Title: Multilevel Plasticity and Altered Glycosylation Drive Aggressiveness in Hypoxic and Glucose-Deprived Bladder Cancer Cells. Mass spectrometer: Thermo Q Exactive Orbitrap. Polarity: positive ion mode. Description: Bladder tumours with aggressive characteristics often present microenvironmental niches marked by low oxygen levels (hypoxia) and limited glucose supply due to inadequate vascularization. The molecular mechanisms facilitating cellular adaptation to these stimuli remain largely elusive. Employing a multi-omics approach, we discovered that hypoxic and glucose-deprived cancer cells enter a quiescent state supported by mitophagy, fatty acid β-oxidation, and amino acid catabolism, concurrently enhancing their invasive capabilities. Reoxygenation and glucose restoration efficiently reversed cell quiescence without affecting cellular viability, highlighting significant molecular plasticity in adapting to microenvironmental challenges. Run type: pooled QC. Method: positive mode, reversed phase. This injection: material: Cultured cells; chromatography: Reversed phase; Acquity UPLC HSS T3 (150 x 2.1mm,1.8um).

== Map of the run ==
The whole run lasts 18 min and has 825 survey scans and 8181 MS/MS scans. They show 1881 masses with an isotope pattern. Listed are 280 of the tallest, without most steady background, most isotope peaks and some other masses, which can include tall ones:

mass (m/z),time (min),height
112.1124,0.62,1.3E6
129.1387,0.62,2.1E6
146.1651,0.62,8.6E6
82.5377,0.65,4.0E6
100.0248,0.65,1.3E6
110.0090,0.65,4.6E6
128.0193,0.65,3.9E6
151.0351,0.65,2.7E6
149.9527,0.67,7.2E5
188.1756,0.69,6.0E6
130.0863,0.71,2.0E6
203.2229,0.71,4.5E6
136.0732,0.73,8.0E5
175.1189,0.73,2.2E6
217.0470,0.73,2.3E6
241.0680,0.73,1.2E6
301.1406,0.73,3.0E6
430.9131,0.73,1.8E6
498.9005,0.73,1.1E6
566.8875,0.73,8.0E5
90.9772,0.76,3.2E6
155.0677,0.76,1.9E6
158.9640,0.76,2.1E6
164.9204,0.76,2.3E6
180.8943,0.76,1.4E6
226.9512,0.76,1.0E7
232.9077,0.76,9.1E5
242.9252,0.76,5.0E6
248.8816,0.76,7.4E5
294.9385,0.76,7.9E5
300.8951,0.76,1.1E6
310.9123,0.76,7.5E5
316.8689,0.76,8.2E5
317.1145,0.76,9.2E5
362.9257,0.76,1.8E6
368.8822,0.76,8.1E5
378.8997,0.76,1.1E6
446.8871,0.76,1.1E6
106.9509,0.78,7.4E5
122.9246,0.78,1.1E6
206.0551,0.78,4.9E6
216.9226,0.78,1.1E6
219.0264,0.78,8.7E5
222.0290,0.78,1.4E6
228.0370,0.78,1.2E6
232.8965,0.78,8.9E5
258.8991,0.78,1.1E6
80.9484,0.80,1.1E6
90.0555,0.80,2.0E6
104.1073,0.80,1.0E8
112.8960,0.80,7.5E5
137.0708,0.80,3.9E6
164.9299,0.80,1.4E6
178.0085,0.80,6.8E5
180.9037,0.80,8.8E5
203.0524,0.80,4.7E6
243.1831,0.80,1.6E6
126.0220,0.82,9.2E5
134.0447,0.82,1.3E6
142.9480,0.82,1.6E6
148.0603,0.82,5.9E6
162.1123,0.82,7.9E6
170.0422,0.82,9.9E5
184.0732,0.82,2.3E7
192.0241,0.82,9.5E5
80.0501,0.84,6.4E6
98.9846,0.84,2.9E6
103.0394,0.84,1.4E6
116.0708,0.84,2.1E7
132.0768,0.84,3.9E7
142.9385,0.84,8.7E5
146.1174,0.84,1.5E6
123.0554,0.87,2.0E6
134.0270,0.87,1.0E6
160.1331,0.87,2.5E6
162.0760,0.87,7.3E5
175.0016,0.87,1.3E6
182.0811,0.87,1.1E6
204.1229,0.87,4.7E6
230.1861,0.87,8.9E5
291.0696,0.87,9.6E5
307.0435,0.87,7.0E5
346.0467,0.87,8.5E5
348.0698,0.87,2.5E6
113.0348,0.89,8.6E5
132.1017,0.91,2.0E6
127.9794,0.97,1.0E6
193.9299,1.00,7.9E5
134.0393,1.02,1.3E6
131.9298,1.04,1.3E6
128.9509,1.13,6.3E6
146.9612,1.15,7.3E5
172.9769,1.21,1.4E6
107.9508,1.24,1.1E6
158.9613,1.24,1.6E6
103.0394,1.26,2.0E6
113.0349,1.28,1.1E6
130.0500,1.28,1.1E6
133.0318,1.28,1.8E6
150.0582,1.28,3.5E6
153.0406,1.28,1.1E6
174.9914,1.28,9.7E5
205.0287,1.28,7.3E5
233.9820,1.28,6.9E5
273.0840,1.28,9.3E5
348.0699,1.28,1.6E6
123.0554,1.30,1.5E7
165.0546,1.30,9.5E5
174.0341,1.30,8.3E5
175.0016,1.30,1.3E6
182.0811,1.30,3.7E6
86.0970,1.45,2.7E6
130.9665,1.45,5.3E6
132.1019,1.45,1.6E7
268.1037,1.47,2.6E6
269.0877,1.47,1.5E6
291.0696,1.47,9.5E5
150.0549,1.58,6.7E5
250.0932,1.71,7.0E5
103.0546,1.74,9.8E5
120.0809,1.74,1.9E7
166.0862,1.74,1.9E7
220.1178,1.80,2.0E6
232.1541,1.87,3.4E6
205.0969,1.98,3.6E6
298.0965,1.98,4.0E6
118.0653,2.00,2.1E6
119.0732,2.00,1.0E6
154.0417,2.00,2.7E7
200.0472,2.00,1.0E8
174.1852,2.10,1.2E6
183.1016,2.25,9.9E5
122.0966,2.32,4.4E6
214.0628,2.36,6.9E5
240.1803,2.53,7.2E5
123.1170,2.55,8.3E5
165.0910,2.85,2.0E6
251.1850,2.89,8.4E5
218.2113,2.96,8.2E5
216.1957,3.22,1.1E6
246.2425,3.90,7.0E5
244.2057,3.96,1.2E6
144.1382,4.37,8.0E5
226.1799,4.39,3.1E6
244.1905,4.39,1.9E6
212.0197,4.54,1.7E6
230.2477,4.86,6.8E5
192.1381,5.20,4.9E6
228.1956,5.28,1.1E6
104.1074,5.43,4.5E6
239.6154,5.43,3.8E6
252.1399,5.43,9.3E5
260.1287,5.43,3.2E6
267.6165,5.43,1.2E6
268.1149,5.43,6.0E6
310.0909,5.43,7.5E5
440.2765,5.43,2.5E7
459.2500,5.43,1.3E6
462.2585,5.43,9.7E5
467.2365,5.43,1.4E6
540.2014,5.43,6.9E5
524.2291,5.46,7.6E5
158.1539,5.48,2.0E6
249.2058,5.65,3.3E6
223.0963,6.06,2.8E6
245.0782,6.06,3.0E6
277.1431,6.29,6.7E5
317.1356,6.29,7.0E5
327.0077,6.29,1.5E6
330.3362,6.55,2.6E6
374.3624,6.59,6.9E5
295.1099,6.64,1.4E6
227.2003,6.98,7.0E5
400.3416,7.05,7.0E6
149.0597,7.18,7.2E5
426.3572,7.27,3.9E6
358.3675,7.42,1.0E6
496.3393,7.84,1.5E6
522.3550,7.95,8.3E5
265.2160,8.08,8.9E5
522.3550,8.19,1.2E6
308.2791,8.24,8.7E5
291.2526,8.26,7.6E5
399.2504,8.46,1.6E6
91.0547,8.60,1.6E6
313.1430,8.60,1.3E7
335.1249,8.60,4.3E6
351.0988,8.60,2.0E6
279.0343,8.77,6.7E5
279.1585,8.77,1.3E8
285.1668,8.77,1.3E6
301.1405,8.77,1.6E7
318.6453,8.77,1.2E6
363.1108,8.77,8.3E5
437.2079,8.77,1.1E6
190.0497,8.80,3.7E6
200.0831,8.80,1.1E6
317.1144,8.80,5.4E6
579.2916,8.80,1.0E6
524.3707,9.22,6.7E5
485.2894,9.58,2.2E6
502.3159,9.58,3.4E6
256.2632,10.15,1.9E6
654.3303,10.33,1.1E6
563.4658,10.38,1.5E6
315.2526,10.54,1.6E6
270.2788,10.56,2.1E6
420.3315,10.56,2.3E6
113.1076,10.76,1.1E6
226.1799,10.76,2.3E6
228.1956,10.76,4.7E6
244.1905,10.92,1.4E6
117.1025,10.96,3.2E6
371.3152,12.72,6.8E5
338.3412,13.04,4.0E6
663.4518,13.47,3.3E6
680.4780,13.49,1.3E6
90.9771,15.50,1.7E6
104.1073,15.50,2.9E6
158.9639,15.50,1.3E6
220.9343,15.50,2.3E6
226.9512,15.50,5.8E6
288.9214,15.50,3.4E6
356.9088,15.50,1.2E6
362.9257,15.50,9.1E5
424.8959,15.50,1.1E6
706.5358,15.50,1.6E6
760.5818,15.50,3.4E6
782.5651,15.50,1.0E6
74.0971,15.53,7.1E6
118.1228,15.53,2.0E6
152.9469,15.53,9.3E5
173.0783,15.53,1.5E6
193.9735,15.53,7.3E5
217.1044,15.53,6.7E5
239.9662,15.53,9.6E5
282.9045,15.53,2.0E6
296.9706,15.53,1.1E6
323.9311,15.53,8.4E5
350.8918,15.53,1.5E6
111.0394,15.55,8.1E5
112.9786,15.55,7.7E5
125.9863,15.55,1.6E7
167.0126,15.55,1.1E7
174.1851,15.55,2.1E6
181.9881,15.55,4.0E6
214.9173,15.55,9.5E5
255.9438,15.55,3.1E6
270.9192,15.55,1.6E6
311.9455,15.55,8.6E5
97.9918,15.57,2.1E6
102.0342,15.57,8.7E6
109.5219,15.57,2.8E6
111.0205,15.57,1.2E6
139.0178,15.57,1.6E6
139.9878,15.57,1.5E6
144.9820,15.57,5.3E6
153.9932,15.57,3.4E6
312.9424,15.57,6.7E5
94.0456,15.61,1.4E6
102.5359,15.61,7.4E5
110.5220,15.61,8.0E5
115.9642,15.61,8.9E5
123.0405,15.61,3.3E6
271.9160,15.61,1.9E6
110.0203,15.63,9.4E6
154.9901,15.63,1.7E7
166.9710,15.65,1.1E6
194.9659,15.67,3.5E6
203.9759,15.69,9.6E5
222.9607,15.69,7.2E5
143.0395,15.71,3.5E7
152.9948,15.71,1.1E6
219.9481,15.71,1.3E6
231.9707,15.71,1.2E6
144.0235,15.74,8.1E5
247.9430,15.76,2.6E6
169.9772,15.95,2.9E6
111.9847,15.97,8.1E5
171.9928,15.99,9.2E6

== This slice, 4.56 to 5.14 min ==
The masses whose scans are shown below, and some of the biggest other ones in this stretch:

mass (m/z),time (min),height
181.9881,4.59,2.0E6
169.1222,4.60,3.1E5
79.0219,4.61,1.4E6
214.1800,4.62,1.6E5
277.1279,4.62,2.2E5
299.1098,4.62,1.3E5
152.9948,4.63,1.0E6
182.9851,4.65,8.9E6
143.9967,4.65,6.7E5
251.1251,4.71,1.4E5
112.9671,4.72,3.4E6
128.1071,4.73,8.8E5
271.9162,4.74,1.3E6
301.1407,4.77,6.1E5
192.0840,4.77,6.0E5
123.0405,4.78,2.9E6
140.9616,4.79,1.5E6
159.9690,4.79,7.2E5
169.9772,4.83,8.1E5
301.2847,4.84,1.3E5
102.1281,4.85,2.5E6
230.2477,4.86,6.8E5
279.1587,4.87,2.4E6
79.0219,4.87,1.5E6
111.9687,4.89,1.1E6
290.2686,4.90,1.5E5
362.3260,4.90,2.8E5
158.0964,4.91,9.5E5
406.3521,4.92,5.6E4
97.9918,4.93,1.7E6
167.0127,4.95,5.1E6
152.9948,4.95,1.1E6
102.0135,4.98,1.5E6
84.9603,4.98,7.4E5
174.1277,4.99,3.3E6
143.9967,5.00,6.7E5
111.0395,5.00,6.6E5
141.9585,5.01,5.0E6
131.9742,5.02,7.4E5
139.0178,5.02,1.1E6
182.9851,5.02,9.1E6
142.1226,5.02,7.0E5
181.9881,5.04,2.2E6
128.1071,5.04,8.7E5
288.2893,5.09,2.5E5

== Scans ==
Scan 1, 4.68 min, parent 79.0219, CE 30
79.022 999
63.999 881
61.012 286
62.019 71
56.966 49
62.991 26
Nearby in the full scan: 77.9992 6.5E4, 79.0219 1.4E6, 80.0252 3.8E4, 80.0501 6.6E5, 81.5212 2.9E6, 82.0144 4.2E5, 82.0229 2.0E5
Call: Tentative composition C2H7OS+.
Assigned peaks: 61.012 C2H5S+ (H2O lost); 79.022 C2H7OS+ precursor
Possible structures for C2H6OS [M+H]+ (probability): Dimethyl sulfoxide, C[S+](C)[O-] (0.41); 2-Mercaptoethanol, OCCS (0.04); none of these (0.55)

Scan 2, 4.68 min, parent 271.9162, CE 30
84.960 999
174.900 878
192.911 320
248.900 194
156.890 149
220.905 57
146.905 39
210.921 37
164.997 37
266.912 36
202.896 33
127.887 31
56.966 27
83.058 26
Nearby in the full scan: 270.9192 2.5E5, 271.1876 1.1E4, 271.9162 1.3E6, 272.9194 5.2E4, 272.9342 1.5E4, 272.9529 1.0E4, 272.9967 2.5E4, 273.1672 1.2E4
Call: Likely inorganic or metal-containing ion.

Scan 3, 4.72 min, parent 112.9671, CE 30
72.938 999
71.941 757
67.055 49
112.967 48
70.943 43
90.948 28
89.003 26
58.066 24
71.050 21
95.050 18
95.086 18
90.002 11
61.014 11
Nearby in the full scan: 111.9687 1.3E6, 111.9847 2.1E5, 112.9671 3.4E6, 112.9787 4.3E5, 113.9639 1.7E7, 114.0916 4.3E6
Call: Likely inorganic or metal-containing ion.

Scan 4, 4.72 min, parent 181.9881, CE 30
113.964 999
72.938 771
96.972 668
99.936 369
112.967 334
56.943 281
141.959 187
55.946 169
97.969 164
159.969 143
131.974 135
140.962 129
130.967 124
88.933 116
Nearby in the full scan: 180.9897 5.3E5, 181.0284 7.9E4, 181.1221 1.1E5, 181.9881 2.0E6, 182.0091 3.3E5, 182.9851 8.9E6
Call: Likely inorganic or metal-containing ion.

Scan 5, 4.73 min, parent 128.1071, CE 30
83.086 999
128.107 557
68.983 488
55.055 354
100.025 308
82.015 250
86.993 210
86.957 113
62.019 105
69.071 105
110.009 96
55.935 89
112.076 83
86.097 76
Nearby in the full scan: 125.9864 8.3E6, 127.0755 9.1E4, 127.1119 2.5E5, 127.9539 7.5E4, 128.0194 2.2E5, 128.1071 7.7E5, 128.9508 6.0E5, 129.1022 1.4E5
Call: Tentative composition C7H14NO+.

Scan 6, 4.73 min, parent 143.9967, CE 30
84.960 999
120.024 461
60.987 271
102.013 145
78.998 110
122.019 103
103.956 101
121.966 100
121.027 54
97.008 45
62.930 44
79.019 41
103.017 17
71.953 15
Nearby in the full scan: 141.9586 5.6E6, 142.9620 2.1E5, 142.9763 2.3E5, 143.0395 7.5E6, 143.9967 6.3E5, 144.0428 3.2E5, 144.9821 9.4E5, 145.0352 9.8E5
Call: Likely inorganic or metal-containing ion. The spectrum may be mixed.

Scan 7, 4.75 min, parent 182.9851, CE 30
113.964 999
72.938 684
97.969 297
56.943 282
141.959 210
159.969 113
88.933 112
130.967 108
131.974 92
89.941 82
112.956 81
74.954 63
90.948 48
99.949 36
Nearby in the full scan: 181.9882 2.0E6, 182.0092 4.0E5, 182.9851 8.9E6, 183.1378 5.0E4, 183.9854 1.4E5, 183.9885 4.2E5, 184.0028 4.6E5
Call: Likely inorganic or metal-containing ion.

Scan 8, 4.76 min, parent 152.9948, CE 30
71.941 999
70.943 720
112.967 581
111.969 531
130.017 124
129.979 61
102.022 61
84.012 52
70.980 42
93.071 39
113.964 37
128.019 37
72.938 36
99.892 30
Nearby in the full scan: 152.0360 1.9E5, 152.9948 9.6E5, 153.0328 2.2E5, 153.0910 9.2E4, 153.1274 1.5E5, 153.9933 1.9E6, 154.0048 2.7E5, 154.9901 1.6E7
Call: Likely inorganic or metal-containing ion.

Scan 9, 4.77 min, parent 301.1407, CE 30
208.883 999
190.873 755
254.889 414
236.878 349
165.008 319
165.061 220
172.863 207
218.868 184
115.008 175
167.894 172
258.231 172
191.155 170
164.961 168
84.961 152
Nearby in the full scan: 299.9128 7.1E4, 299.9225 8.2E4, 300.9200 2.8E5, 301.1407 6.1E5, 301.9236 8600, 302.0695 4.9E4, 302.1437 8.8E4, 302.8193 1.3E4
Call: The ion is C16H22NaO4+. Another ion of the same compound would help confirm this. Much of the strong signal is not assigned to this ion.

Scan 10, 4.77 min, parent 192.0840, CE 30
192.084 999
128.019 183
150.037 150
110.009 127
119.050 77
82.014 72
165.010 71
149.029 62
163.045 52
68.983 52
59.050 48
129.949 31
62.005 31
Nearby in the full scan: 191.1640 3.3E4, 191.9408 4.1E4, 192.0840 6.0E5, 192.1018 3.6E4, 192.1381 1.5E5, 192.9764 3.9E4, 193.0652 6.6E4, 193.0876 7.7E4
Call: Tentative composition C11H14NS+. The call may need more than this one scan.

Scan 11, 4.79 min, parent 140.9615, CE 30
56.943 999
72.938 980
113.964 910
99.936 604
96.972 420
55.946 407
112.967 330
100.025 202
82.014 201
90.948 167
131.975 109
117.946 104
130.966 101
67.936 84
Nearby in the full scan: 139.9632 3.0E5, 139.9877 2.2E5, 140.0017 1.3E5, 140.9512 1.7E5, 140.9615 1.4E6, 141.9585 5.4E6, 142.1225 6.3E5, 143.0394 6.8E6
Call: Likely inorganic or metal-containing ion.

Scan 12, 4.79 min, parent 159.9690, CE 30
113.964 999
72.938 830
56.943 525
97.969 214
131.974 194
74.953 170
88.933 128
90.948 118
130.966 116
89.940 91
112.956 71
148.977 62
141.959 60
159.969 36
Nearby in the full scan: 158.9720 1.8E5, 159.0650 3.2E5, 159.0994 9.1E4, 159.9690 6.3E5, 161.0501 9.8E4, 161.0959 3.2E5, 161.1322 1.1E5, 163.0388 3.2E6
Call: Likely inorganic or metal-containing ion.

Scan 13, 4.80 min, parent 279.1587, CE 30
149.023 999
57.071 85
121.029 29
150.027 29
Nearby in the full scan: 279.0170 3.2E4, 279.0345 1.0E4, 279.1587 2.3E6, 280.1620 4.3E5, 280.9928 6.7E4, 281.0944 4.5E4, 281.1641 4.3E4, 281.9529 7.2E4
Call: [M+H]+ of C16H22O4; a weak lead is Dibutyl phthalate, CCCCOC(=O)c1ccccc1C(=O)OCCCC or something close to it.
Assigned peaks: 57.071 C4H9+; 149.023 C8H5O3+ (C8H18O lost)

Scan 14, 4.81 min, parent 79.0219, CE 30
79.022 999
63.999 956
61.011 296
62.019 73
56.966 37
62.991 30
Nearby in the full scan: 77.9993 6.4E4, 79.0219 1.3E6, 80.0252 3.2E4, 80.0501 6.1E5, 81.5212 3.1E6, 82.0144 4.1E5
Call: Tentative composition C2H7OS+.
Assigned peaks: 61.011 C2H5S+ (H2O lost); 79.022 C2H7OS+ precursor
Possible structures for C2H6OS [M+H]+ (probability): Dimethyl sulfoxide, C[S+](C)[O-] (0.41); 2-Mercaptoethanol, OCCS (0.04); none of these (0.55)

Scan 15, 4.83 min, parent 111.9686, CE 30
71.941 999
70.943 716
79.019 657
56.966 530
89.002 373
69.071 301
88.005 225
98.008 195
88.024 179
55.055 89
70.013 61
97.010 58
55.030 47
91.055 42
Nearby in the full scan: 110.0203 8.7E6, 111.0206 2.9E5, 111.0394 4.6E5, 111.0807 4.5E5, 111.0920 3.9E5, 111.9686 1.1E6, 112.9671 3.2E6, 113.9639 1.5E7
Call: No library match. No confident formula.

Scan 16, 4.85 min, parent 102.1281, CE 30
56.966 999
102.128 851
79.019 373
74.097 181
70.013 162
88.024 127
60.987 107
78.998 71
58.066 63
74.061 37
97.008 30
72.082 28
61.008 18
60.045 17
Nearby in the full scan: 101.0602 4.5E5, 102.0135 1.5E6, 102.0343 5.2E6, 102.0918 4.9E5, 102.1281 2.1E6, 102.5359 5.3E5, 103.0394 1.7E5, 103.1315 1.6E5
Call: Tentative composition C6H16N+. The call may need more than this one scan. Much of the strong signal is not assigned to this ion. The spectrum may be mixed.

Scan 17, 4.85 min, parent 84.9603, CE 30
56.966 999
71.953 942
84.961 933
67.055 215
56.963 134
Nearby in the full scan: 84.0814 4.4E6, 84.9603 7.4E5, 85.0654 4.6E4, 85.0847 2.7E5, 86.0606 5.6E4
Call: Likely inorganic or metal-containing ion.

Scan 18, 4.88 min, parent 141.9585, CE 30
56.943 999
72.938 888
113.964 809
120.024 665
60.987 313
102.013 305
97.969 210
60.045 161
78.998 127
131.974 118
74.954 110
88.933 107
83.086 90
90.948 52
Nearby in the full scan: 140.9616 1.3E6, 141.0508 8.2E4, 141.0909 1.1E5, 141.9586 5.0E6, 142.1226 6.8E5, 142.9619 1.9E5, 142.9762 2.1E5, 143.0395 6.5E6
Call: Likely inorganic or metal-containing ion.

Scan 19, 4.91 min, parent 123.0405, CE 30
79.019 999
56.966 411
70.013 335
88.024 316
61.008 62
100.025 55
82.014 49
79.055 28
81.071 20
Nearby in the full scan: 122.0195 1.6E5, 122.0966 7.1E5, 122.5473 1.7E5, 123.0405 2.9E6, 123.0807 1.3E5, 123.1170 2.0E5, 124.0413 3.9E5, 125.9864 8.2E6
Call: Likely magnesium adduct ion: MgC4H7N2O+.

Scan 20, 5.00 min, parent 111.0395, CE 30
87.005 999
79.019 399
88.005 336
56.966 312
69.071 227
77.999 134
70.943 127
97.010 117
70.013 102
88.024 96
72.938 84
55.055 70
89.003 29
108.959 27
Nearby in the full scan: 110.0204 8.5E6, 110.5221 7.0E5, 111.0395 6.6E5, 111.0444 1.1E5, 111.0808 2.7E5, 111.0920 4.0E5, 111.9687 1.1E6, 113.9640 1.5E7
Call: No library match. No confident formula. The spectrum may be mixed.

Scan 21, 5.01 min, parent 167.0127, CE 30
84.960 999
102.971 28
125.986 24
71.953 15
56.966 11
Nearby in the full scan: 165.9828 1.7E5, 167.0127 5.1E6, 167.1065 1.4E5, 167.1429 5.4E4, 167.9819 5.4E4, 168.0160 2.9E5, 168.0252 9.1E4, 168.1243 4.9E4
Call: Likely inorganic or metal-containing ion.

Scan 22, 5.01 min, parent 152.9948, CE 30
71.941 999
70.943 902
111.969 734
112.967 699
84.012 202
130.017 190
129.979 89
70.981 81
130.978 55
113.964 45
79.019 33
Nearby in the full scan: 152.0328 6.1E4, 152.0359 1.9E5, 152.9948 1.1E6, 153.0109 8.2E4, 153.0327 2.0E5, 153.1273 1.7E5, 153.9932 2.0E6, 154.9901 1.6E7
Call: Likely inorganic or metal-containing ion.

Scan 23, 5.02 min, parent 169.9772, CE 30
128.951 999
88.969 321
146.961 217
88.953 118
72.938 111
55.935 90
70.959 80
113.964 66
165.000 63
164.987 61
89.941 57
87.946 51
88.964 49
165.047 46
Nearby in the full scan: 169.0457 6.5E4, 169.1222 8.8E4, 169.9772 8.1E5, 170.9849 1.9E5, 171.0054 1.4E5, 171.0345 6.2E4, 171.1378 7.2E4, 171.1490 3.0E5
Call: Likely inorganic or metal-containing ion.

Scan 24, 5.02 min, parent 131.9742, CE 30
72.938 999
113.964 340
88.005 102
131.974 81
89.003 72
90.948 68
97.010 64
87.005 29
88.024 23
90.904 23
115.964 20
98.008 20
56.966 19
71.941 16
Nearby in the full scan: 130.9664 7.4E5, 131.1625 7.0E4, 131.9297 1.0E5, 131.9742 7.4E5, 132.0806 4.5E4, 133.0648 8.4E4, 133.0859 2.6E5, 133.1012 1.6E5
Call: Likely inorganic or metal-containing ion.

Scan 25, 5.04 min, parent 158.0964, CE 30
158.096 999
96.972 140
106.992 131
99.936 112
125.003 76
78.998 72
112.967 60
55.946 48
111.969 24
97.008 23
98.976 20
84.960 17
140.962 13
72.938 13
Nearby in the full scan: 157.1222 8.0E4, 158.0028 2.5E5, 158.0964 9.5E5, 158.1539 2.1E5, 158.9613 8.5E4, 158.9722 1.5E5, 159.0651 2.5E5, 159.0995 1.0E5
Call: Tentative composition C11H12N+. Possibly formed in the source.

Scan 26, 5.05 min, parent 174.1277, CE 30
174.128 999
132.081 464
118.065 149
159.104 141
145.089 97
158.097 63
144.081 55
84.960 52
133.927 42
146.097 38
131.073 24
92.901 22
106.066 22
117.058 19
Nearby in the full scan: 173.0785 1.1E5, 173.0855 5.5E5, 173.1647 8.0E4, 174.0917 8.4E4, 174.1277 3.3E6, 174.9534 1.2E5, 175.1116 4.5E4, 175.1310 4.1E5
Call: Likely 2,2,4-Trimethyl-1,2-dihydroquinoline, CC1=CC(C)(C)Nc2ccccc21 (C12H15N, [M+H]+). Class: Quinolines and derivatives.
Assigned peaks: 106.066 C7H8N+ (C5H8 lost); 118.065 C8H8N+ (C4H8 lost); 132.081 C9H10N+ (C3H6 lost); 144.081 C10H10N+ (C2H6 lost); 145.089 C10H11N+•; 146.097 C10H12N+ (C2H4 lost); 158.097 C11H12N+ (CH4 lost); 159.104 C11H13N+•; 174.128 C12H16N+ precursor
Possible structures for C12H15N [M+H]+ (probability): 2,2,4-Trimethyl-1,2-dihydroquinoline, CC1=CC(C)(C)Nc2ccccc21 (0.88); none of these (0.12)

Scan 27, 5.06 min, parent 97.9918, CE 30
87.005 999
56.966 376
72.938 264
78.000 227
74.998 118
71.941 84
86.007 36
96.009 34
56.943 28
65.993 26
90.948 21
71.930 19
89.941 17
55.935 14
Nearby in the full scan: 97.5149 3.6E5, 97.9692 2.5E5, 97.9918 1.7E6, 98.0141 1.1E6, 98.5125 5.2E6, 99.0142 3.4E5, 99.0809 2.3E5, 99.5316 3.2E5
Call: Likely magnesium adduct ion: MgC2H4NS+. A better scan would help confirm this. The spectrum may be mixed.

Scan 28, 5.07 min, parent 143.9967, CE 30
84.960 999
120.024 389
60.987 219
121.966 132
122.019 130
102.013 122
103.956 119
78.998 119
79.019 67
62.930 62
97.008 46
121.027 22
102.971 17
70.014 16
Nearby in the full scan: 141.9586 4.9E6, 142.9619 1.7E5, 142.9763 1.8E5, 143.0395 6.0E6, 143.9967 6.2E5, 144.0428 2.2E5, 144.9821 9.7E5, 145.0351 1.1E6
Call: Likely inorganic or metal-containing ion.

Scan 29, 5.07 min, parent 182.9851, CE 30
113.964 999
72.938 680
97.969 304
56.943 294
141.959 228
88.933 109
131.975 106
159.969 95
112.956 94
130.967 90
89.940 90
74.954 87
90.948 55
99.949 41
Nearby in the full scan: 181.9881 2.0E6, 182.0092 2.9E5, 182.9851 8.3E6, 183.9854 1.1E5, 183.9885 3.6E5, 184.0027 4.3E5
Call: Likely inorganic or metal-containing ion.

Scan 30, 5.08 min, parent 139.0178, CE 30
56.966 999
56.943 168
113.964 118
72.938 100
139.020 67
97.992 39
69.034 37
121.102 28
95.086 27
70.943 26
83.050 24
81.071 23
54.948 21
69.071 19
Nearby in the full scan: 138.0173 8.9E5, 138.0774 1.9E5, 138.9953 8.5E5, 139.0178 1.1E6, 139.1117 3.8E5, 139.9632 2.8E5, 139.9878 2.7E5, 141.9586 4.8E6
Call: Likely inorganic or metal-containing ion. The spectrum may be mixed.

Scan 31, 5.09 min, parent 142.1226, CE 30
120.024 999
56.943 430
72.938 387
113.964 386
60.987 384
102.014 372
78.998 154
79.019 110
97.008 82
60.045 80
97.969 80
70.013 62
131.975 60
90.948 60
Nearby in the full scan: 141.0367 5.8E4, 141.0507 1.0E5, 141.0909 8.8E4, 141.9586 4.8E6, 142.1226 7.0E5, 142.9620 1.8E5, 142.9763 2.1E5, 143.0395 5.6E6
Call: Tentative composition C8H16NO+. The call may need more than this one scan. Much of the strong signal is not assigned to this ion. The spectrum may be mixed.

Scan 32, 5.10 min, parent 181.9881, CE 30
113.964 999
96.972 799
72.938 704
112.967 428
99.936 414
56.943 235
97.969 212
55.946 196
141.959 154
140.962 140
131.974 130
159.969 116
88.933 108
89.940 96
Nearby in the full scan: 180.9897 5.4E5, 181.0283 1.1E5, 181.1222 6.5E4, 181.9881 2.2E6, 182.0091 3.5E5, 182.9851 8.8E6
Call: Likely inorganic or metal-containing ion.

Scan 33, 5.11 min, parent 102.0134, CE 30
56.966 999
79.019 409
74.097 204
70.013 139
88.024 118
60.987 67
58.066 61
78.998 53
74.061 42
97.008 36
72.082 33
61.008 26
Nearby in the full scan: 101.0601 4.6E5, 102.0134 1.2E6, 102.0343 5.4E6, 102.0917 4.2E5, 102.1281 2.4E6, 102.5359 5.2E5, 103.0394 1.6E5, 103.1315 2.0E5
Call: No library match. No confident formula. The spectrum may be mixed.

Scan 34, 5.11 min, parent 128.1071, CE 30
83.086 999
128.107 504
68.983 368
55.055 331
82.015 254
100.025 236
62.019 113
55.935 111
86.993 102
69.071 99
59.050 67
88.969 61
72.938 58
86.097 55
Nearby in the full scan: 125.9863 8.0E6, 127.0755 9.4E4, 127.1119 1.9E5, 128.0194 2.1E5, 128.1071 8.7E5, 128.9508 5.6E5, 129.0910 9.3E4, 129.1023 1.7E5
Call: Tentative composition C7H14NO+.
Assigned peaks: 55.055 C4H7+ (C3H7NO lost); 59.050 C3H7O+ (C4H7N lost); 69.071 C5H9+ (C2H5NO lost); 83.086 C6H11+ (CH3NO lost); 86.097 C5H12N+ (C2H2O lost); 128.107 C7H14NO+ precursor

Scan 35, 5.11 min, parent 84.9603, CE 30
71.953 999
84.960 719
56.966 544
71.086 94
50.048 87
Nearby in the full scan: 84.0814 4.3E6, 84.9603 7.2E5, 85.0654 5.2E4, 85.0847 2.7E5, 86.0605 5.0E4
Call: Likely inorganic or metal-containing ion. A better scan would help confirm this.

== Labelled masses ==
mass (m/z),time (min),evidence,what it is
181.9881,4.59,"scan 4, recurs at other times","probably an inorganic or metal-containing ion (perhaps background, or a peak's tail)"
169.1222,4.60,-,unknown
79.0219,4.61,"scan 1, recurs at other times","tentatively C2H7OS+ (perhaps background, or a peak's tail)"
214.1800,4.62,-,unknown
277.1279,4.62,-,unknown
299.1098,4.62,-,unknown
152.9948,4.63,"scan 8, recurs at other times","probably an inorganic or metal-containing ion (perhaps background, or a peak's tail)"
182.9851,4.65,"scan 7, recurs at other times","probably an inorganic or metal-containing ion (perhaps background, or a peak's tail)"
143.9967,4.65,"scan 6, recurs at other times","probably an inorganic or metal-containing ion (perhaps background, or a peak's tail)"
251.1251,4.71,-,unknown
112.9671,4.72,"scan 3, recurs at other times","probably an inorganic or metal-containing ion (perhaps background, or a peak's tail)"
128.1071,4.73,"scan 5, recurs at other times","tentatively C7H14NO+ (perhaps background, or a peak's tail)"
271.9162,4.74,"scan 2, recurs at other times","probably an inorganic or metal-containing ion (perhaps background, or a peak's tail)"
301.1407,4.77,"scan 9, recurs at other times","probably C16H22NaO4+ (the spectrum may be mixed) (perhaps background, or a peak's tail)"
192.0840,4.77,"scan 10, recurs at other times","tentatively C11H14NS+ (perhaps background, or a peak's tail)"
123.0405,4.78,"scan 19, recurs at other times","probably a magnesium adduct ion (perhaps background, or a peak's tail)"
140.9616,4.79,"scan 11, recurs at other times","probably an inorganic or metal-containing ion (perhaps background, or a peak's tail)"
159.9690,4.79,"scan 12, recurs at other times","probably an inorganic or metal-containing ion (perhaps background, or a peak's tail)"
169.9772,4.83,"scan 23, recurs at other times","probably an inorganic or metal-containing ion (perhaps background, or a peak's tail)"
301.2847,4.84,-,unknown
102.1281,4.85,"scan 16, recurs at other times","tentatively C6H16N+ (the spectrum may be mixed) (perhaps background, or a peak's tail)"
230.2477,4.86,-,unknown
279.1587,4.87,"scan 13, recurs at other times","tentatively Dibutyl phthalate or an isomer, C16H22O4 [M+H]+, usually a lab contaminant (perhaps background, or a peak's tail)"
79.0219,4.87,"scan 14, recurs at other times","tentatively C2H7OS+ (perhaps background, or a peak's tail)"
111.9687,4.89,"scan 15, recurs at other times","unknown (perhaps background, or a peak's tail)"
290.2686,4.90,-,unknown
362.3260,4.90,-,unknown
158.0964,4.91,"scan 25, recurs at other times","tentatively C11H12N+ (perhaps background, or a peak's tail)"
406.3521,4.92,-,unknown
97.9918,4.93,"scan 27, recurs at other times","probably a magnesium adduct ion (perhaps background, or a peak's tail)"
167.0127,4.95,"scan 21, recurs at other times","probably an inorganic or metal-containing ion (perhaps background, or a peak's tail)"
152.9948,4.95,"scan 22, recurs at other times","probably an inorganic or metal-containing ion (perhaps background, or a peak's tail)"
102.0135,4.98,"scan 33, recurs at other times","unknown (perhaps background, or a peak's tail)"
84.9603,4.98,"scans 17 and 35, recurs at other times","probably an inorganic or metal-containing ion (perhaps background, or a peak's tail)"
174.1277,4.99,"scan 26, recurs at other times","likely 2,2,4-Trimethyl-1,2-dihydroquinoline, C12H15N [M+H]+, usually a lab contaminant (perhaps background, or a peak's tail)"
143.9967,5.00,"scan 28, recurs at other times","probably an inorganic or metal-containing ion (perhaps background, or a peak's tail)"
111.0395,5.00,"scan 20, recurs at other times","unknown (perhaps background, or a peak's tail)"
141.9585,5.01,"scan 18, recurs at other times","probably an inorganic or metal-containing ion (perhaps background, or a peak's tail)"
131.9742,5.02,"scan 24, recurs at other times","probably an inorganic or metal-containing ion (perhaps background, or a peak's tail)"
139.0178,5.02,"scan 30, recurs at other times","probably an inorganic or metal-containing ion (perhaps background, or a peak's tail)"
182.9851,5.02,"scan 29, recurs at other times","probably an inorganic or metal-containing ion (perhaps background, or a peak's tail)"
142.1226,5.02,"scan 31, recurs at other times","tentatively C8H16NO+ (the spectrum may be mixed) (perhaps background, or a peak's tail)"
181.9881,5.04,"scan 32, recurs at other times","probably an inorganic or metal-containing ion (perhaps background, or a peak's tail)"
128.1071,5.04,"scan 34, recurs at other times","tentatively C7H14NO+ (perhaps background, or a peak's tail)"
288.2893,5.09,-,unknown